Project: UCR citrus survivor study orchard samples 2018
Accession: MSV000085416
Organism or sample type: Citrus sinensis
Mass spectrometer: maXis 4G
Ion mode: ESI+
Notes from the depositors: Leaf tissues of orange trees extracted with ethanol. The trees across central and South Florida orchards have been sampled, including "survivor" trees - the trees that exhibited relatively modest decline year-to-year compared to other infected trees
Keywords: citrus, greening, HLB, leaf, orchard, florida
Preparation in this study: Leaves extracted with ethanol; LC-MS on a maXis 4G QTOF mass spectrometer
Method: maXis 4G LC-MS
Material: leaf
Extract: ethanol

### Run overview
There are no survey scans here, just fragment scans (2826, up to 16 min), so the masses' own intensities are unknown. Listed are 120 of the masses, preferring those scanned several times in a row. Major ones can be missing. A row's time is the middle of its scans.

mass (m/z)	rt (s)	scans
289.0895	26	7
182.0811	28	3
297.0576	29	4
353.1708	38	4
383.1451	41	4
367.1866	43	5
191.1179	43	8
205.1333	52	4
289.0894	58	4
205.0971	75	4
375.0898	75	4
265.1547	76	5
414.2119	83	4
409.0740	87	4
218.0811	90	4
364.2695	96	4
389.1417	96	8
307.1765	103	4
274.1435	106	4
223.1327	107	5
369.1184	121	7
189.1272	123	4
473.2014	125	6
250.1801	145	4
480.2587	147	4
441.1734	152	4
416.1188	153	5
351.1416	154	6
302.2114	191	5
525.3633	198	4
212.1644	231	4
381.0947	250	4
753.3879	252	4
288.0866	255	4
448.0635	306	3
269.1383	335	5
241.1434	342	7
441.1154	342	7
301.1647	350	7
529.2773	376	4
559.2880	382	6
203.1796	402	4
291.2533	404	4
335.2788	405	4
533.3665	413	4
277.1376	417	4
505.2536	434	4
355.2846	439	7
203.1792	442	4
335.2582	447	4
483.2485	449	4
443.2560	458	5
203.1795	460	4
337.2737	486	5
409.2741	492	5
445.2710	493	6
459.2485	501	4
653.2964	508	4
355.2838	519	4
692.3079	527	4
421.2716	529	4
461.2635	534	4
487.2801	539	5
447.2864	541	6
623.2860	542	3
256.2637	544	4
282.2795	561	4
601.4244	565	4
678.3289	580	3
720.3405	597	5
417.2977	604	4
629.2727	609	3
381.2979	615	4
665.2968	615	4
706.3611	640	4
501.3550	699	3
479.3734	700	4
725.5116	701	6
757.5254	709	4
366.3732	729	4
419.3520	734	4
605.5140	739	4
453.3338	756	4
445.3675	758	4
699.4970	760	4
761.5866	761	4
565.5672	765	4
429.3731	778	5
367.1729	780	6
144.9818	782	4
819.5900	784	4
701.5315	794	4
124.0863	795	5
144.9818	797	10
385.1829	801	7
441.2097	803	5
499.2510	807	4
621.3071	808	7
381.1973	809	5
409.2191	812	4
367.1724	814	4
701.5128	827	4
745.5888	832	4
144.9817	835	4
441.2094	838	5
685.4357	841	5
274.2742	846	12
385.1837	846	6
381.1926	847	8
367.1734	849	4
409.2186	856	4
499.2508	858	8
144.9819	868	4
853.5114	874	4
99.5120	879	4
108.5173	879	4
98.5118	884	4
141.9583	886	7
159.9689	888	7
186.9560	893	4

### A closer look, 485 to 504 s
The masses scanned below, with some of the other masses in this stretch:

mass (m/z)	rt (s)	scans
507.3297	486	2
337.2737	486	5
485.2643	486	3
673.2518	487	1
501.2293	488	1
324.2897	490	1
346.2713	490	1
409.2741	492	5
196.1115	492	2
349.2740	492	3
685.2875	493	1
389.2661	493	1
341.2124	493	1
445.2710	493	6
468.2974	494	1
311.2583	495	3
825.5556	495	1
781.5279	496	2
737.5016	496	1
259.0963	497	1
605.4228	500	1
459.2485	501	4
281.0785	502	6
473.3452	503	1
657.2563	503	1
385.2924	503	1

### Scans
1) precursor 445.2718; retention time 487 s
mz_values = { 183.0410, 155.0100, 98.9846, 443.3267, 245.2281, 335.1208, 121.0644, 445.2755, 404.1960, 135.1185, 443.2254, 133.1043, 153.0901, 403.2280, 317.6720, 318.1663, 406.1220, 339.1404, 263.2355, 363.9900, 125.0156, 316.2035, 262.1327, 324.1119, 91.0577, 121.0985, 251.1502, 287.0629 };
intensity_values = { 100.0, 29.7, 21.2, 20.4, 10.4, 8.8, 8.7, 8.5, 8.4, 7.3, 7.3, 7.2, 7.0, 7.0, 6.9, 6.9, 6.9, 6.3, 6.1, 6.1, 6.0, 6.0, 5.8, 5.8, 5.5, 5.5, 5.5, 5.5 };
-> Ion formula probably C22H41N2O5S+. A better scan would help confirm this.

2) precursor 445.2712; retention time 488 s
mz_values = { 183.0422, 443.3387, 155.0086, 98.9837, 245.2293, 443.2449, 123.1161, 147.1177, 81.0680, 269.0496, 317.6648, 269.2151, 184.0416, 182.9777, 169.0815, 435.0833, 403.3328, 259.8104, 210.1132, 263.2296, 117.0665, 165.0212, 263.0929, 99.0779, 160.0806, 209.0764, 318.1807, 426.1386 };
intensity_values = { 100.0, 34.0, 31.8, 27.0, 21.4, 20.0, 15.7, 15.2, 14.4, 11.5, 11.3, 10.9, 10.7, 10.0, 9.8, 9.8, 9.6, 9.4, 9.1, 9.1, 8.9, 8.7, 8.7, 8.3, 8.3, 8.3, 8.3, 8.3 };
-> Ion formula probably C23H42O6P+. Some main peaks are unassigned, so the spectrum may be mixed.

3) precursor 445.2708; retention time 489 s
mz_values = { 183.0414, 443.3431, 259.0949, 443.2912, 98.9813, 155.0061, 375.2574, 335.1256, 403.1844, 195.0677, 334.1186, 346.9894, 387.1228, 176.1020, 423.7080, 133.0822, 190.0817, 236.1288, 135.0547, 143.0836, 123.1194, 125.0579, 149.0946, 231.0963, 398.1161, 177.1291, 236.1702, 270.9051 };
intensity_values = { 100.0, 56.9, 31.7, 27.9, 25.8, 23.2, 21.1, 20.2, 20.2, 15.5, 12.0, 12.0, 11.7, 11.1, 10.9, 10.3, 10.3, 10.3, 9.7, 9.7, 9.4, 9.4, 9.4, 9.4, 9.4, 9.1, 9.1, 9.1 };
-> Ion formula probably C23H42O6P+. Another ion of the same compound would help confirm this. Some main peaks are unassigned, so the spectrum may be mixed.

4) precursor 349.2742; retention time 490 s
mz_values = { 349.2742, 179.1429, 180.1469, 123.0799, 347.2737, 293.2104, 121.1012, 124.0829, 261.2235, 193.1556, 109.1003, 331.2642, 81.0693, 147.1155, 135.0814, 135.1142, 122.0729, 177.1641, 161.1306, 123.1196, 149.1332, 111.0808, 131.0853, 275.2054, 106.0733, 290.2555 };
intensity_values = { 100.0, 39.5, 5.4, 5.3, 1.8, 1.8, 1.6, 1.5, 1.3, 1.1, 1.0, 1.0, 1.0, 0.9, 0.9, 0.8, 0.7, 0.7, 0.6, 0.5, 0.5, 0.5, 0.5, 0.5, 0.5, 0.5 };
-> C22H37O3+; most likely C22H36O3 as [M+H]+. No structure assigned. Confidence 0.93.
Peak formulas, by exact mass: 349.2742: C22H37O3+ precursor; 293.2104: C18H29O3+ loss of C4H8; 179.1429: C12H19O+; 123.0799: C8H11O+
Ranked candidates for C22H36O3 [M+H]+: 50% 12,15-Epoxy-13,14-dimethyleicosa-10,12,14-trienoic acid, CCCCCc1oc(C=CCCCCCCCCC(=O)O)c(C)c1C; 4% 10-(4-octylfuran-3-yl)dec-8-enoic acid, CCCCCCCCc1cocc1CC=CCCCCCCC(=O)O; 46% something else

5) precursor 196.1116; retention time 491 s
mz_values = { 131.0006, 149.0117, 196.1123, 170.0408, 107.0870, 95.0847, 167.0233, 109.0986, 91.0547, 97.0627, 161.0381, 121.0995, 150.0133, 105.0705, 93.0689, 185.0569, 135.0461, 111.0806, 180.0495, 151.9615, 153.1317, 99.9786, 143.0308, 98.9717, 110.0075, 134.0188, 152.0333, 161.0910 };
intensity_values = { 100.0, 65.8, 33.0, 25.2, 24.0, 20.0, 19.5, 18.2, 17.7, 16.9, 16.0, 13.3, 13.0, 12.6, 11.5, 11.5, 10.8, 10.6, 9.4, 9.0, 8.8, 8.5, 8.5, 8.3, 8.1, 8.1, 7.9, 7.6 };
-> No annotation.

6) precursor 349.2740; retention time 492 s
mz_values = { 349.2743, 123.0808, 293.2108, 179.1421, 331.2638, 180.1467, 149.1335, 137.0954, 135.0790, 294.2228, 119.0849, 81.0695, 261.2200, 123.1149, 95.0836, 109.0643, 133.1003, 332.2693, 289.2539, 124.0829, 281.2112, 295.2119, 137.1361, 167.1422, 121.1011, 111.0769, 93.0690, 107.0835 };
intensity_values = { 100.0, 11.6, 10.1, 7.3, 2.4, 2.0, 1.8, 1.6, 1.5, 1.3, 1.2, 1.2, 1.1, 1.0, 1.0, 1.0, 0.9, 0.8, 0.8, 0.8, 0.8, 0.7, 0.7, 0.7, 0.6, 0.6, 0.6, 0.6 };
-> C22H37O3+; most likely C22H36O3 as [M+H]+. No structure assigned. Confidence 0.82.
Peak formulas, by exact mass: 349.2743: C22H37O3+ precursor; 293.2108: C18H29O3+ loss of C4H8; 281.2112: C17H29O3+ loss of C5H8; 261.2200: C18H29O+ loss of C4H8O2; 179.1421: C12H19O+; 167.1422: C11H19O+; 137.0954: C9H13O+; 133.1003: C10H13+; 123.0808: C8H11O+; 121.1011: C9H13+; 119.0849: C9H11+; 109.0643: C7H9O+; 93.0690: C7H9+; 81.0695: C6H9+

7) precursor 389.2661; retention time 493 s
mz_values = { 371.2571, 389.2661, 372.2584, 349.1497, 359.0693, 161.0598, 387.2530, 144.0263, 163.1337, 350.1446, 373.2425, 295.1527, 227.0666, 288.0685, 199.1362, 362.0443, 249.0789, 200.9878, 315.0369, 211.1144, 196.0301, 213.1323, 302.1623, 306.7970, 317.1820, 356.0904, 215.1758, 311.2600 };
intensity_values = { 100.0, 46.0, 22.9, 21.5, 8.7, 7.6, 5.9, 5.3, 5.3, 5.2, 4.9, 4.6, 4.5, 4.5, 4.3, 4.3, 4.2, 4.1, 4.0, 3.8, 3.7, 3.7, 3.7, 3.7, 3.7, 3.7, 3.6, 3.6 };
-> Ion formula probably C22H38NaO4+. A better scan would help confirm this.

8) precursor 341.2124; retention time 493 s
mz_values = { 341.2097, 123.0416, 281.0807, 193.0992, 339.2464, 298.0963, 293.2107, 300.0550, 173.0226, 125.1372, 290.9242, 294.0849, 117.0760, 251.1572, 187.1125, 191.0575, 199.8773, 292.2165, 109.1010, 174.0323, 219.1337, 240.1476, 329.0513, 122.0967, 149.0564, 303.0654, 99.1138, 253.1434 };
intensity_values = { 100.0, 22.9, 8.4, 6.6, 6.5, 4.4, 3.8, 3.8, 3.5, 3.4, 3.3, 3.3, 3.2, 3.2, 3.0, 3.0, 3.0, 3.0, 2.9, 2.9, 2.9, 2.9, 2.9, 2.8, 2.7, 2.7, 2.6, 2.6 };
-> Ion formula probably C22H29O3+. A better scan would help confirm this.

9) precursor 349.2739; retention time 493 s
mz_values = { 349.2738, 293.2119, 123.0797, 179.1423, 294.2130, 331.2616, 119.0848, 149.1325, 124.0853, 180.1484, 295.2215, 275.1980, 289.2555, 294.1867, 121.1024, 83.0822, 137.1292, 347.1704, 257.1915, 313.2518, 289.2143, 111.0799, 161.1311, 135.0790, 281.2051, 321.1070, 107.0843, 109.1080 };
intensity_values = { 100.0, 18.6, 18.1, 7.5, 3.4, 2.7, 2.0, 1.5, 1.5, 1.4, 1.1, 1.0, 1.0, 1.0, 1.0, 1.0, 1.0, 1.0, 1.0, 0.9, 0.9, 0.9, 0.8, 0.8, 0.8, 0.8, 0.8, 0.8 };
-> C22H37O3+; most likely C22H36O3 as [M+H]+. No structure assigned. Confidence 0.77.
Peak formulas, by exact mass: 349.2738: C22H37O3+ precursor; 331.2616: C22H35O2+ loss of H2O; 313.2518: C22H33O+ loss of 2 H2O; 179.1423: C12H19O+; 149.1325: C11H17+; 123.0797: C8H11O+; 119.0848: C9H11+; 111.0799: C7H11O+
Ranked candidates for C22H36O3 [M+H]+: 41% CCCC=Cc1oc(CCCCCCCCCCC(=O)O)c(C)c1C; 59% something else

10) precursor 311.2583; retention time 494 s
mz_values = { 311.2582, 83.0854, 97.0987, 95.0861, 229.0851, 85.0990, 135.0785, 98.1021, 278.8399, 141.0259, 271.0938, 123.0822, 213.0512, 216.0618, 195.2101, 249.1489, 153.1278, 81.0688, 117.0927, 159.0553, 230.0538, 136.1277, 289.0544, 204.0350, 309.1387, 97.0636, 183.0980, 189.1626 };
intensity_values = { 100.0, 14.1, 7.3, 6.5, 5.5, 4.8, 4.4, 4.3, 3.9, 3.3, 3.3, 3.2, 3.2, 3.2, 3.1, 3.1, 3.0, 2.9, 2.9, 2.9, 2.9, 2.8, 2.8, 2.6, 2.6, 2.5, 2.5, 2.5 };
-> Ion formula C19H35O3+; adduct and structure open.

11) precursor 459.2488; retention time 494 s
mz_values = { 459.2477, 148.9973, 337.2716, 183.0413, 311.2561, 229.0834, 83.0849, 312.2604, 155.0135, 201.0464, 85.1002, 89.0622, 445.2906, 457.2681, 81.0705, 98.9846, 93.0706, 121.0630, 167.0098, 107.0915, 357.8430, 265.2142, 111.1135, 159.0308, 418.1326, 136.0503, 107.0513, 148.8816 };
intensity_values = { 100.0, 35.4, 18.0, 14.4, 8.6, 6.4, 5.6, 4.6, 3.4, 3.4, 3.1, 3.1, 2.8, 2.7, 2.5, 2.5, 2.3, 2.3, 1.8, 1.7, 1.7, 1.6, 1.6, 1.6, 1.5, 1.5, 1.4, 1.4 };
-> Ion formula probably C21H41NaO7P+. A better scan would help confirm this. Confidence 0.72.
Peak formulas, by exact mass: 459.2477: C21H41NaO7P+ precursor; 337.2716: C19H38NaO3+; 265.2142: C15H30NaO2+; 148.9973: C2H7NaO4P+; 121.0630: C6H10NaO+; 93.0706: C7H9+; 85.1002: C6H13+; 83.0849: C6H11+; 81.0705: C6H9+
Ranked candidates for C21H41O7P [M+Na]+: 8% CCCCCCC=CCCCCCCCC(=O)OCC(O)COP(=O)(O)OCC (in silico); 4% CCCCCCC=CCCCCCCCC(=O)OCC(O)COP(=O)(OC)OC (in silico); 88% something else

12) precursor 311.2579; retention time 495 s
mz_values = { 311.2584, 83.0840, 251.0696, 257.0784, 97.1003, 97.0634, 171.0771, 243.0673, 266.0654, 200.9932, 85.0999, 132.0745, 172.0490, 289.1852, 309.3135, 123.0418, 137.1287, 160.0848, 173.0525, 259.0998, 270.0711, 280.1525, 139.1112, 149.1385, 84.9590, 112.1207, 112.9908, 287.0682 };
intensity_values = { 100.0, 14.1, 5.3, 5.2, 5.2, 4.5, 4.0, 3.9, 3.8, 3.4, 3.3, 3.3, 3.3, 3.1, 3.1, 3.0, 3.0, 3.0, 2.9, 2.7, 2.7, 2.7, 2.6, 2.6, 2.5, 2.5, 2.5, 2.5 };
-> Ion formula probably C19H35O3+.

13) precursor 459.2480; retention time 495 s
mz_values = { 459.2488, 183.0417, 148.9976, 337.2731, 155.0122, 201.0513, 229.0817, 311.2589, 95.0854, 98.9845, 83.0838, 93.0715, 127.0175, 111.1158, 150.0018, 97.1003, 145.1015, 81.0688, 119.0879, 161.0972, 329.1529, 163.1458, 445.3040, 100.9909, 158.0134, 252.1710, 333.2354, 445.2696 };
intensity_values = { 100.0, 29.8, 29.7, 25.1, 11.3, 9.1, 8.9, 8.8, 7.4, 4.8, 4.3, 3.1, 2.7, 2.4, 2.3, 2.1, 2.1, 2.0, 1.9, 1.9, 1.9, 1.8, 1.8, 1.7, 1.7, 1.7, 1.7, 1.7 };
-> C21H41NaO7P+; most likely C21H41O7P as [M+Na]+. No structure assigned. Confidence 0.88. Class: Glycerophospholipids. A better scan would help confirm this.
Peak formulas, by exact mass: 459.2488: C21H41NaO7P+ precursor; 148.9976: C2H7NaO4P+; 145.1015: C11H13+; 111.1158: C8H15+; 97.1003: C7H13+; 95.0854: C7H11+; 81.0688: C6H9+
Ranked candidates for C21H41O7P [M+Na]+: 10% CCCCCCC=CCCCCCCCC(=O)OCC(O)COP(=O)(O)OCC (in silico); 5% CCCCCCC=CCCCCCCCC(=O)OCC(O)COP(=O)(OC)OC (in silico); 85% something else

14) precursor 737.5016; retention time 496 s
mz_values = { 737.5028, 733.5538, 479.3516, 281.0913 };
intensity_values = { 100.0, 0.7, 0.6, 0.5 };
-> Ion formula probably C36H74NaO13+. Another ion of the same compound would help confirm this.

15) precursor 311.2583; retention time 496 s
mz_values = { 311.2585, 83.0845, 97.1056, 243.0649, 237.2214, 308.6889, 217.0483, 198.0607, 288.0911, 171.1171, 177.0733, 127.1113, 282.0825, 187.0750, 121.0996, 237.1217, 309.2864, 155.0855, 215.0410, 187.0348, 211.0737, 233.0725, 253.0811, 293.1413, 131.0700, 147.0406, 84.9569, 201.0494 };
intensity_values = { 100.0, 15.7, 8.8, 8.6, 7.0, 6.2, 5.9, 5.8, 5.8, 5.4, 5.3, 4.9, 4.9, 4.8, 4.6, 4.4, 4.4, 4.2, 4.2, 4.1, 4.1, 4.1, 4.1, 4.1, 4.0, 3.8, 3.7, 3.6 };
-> Ion formula probably C19H35O3+.

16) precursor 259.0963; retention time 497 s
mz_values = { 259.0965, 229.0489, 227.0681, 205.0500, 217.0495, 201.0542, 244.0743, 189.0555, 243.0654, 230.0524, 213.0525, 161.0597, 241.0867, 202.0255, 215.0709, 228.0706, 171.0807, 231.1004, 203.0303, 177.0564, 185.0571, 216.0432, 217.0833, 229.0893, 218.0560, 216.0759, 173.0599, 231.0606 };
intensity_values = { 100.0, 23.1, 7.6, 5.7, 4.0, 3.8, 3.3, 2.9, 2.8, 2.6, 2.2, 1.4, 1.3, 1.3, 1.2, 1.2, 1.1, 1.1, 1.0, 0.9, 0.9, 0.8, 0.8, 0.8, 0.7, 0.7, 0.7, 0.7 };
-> C15H15O4+; most likely C15H14O4 as [M+H]+. No structure assigned. Confidence 0.91. Class: Coumarins and derivatives.
Peak formulas, by exact mass: 259.0965: C15H15O4+ precursor; 243.0654: C14H11O4+ loss of CH4; 231.1004: C14H15O3+ loss of CO; 229.0489: C13H9O4+ loss of C2H6; 217.0495: C12H9O4+ loss of C3H6; 205.0500: C11H9O4+ loss of C4H6; 201.0542: C12H9O3+ loss of C3H6O; 171.0807: C12H11O+ loss of C3H4O3; 161.0597: C10H9O2+ loss of C5H6O2
Ranked candidates for C15H14O4 [M+H]+: 24% Xanthoxyletin, COc1c2c(cc3oc(=O)ccc13)OC(C)(C)C=C2; 7% 5-Methoxyseselin, COc1cc2c(c3oc(=O)ccc13)C=CC(C)(C)O2; 69% something else

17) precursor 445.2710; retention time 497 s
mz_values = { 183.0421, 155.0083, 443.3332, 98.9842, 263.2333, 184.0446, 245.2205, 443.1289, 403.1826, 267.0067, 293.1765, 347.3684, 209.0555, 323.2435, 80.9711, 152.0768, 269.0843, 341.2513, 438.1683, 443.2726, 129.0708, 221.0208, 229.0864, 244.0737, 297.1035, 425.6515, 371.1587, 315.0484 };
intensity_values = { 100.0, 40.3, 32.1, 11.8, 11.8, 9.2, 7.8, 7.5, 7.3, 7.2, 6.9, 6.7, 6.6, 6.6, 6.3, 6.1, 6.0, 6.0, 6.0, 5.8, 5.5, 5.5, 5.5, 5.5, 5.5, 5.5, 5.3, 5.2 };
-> Ion formula probably C23H42O6P+. Another ion of the same compound would help confirm this. Confidence 0.79.
Peak formulas, by exact mass: 229.0864: C14H13O3+; 221.0208: C7H10O6P+; 183.0421: C5H12O5P+; 98.9842: H4O4P+

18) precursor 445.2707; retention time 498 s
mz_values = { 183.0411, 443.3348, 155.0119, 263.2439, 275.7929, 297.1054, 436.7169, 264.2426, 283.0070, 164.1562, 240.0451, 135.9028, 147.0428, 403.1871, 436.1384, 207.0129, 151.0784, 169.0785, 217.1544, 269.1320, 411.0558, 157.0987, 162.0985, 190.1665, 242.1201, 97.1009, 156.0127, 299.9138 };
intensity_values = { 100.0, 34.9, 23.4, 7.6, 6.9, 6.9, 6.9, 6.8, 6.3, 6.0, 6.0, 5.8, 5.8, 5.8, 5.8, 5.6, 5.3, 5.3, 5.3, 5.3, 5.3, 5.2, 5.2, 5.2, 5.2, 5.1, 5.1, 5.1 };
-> Ion formula probably C23H42O6P+. Another ion of the same compound would help confirm this. Confidence 0.51.
Peak formulas, by exact mass: 183.0411: C5H12O5P+; 147.0428: C9H7O2+; 97.1009: C7H13+

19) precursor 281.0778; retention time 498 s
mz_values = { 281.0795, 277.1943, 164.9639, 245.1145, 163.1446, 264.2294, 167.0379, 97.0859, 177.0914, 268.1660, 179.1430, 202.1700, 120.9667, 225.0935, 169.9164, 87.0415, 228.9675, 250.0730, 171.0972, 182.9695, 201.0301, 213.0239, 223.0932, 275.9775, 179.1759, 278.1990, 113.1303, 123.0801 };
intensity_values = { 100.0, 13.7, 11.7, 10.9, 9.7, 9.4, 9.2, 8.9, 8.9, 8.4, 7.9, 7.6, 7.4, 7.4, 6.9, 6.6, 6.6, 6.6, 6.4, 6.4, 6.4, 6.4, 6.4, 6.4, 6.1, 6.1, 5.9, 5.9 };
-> Ion formula probably C15H14NaO4+. A better scan would help confirm this.

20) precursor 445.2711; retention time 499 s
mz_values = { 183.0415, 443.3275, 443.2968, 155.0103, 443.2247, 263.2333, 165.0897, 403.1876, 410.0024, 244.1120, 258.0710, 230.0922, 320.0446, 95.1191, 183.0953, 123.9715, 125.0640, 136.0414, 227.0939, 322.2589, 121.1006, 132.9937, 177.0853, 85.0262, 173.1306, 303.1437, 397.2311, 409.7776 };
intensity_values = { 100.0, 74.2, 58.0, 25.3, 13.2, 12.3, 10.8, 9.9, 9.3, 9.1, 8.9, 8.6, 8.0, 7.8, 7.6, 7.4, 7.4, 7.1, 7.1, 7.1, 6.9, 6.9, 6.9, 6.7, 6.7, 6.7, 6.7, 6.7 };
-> Ion formula probably C23H42O6P+. Another ion of the same compound would help confirm this.

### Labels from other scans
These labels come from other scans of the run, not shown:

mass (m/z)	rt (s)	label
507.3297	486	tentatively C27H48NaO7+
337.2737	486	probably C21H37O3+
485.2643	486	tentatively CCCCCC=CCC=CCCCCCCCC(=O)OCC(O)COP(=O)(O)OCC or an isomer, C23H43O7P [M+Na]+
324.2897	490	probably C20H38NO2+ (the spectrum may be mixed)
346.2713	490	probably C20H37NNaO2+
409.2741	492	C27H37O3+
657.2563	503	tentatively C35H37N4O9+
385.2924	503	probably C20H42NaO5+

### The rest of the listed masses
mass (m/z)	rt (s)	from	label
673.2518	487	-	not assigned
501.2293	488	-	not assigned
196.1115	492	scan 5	not assigned
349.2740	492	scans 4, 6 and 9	probably C22H36O3 [M+H]+
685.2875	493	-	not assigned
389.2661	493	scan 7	tentatively C22H38NaO4+
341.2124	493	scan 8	tentatively C22H29O3+
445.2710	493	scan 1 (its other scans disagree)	tentatively C22H41N2O5S+
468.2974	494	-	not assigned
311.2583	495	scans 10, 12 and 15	probably C19H35O3+
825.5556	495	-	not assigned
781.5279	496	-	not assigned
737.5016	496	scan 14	tentatively C36H74NaO13+
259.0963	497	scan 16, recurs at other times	probably C15H14O4 [M+H]+ (perhaps background, or a peak's tail)
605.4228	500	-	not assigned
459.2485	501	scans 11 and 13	probably C21H41O7P [M+Na]+
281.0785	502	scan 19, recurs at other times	tentatively C15H14NaO4+ (perhaps background, or a peak's tail)
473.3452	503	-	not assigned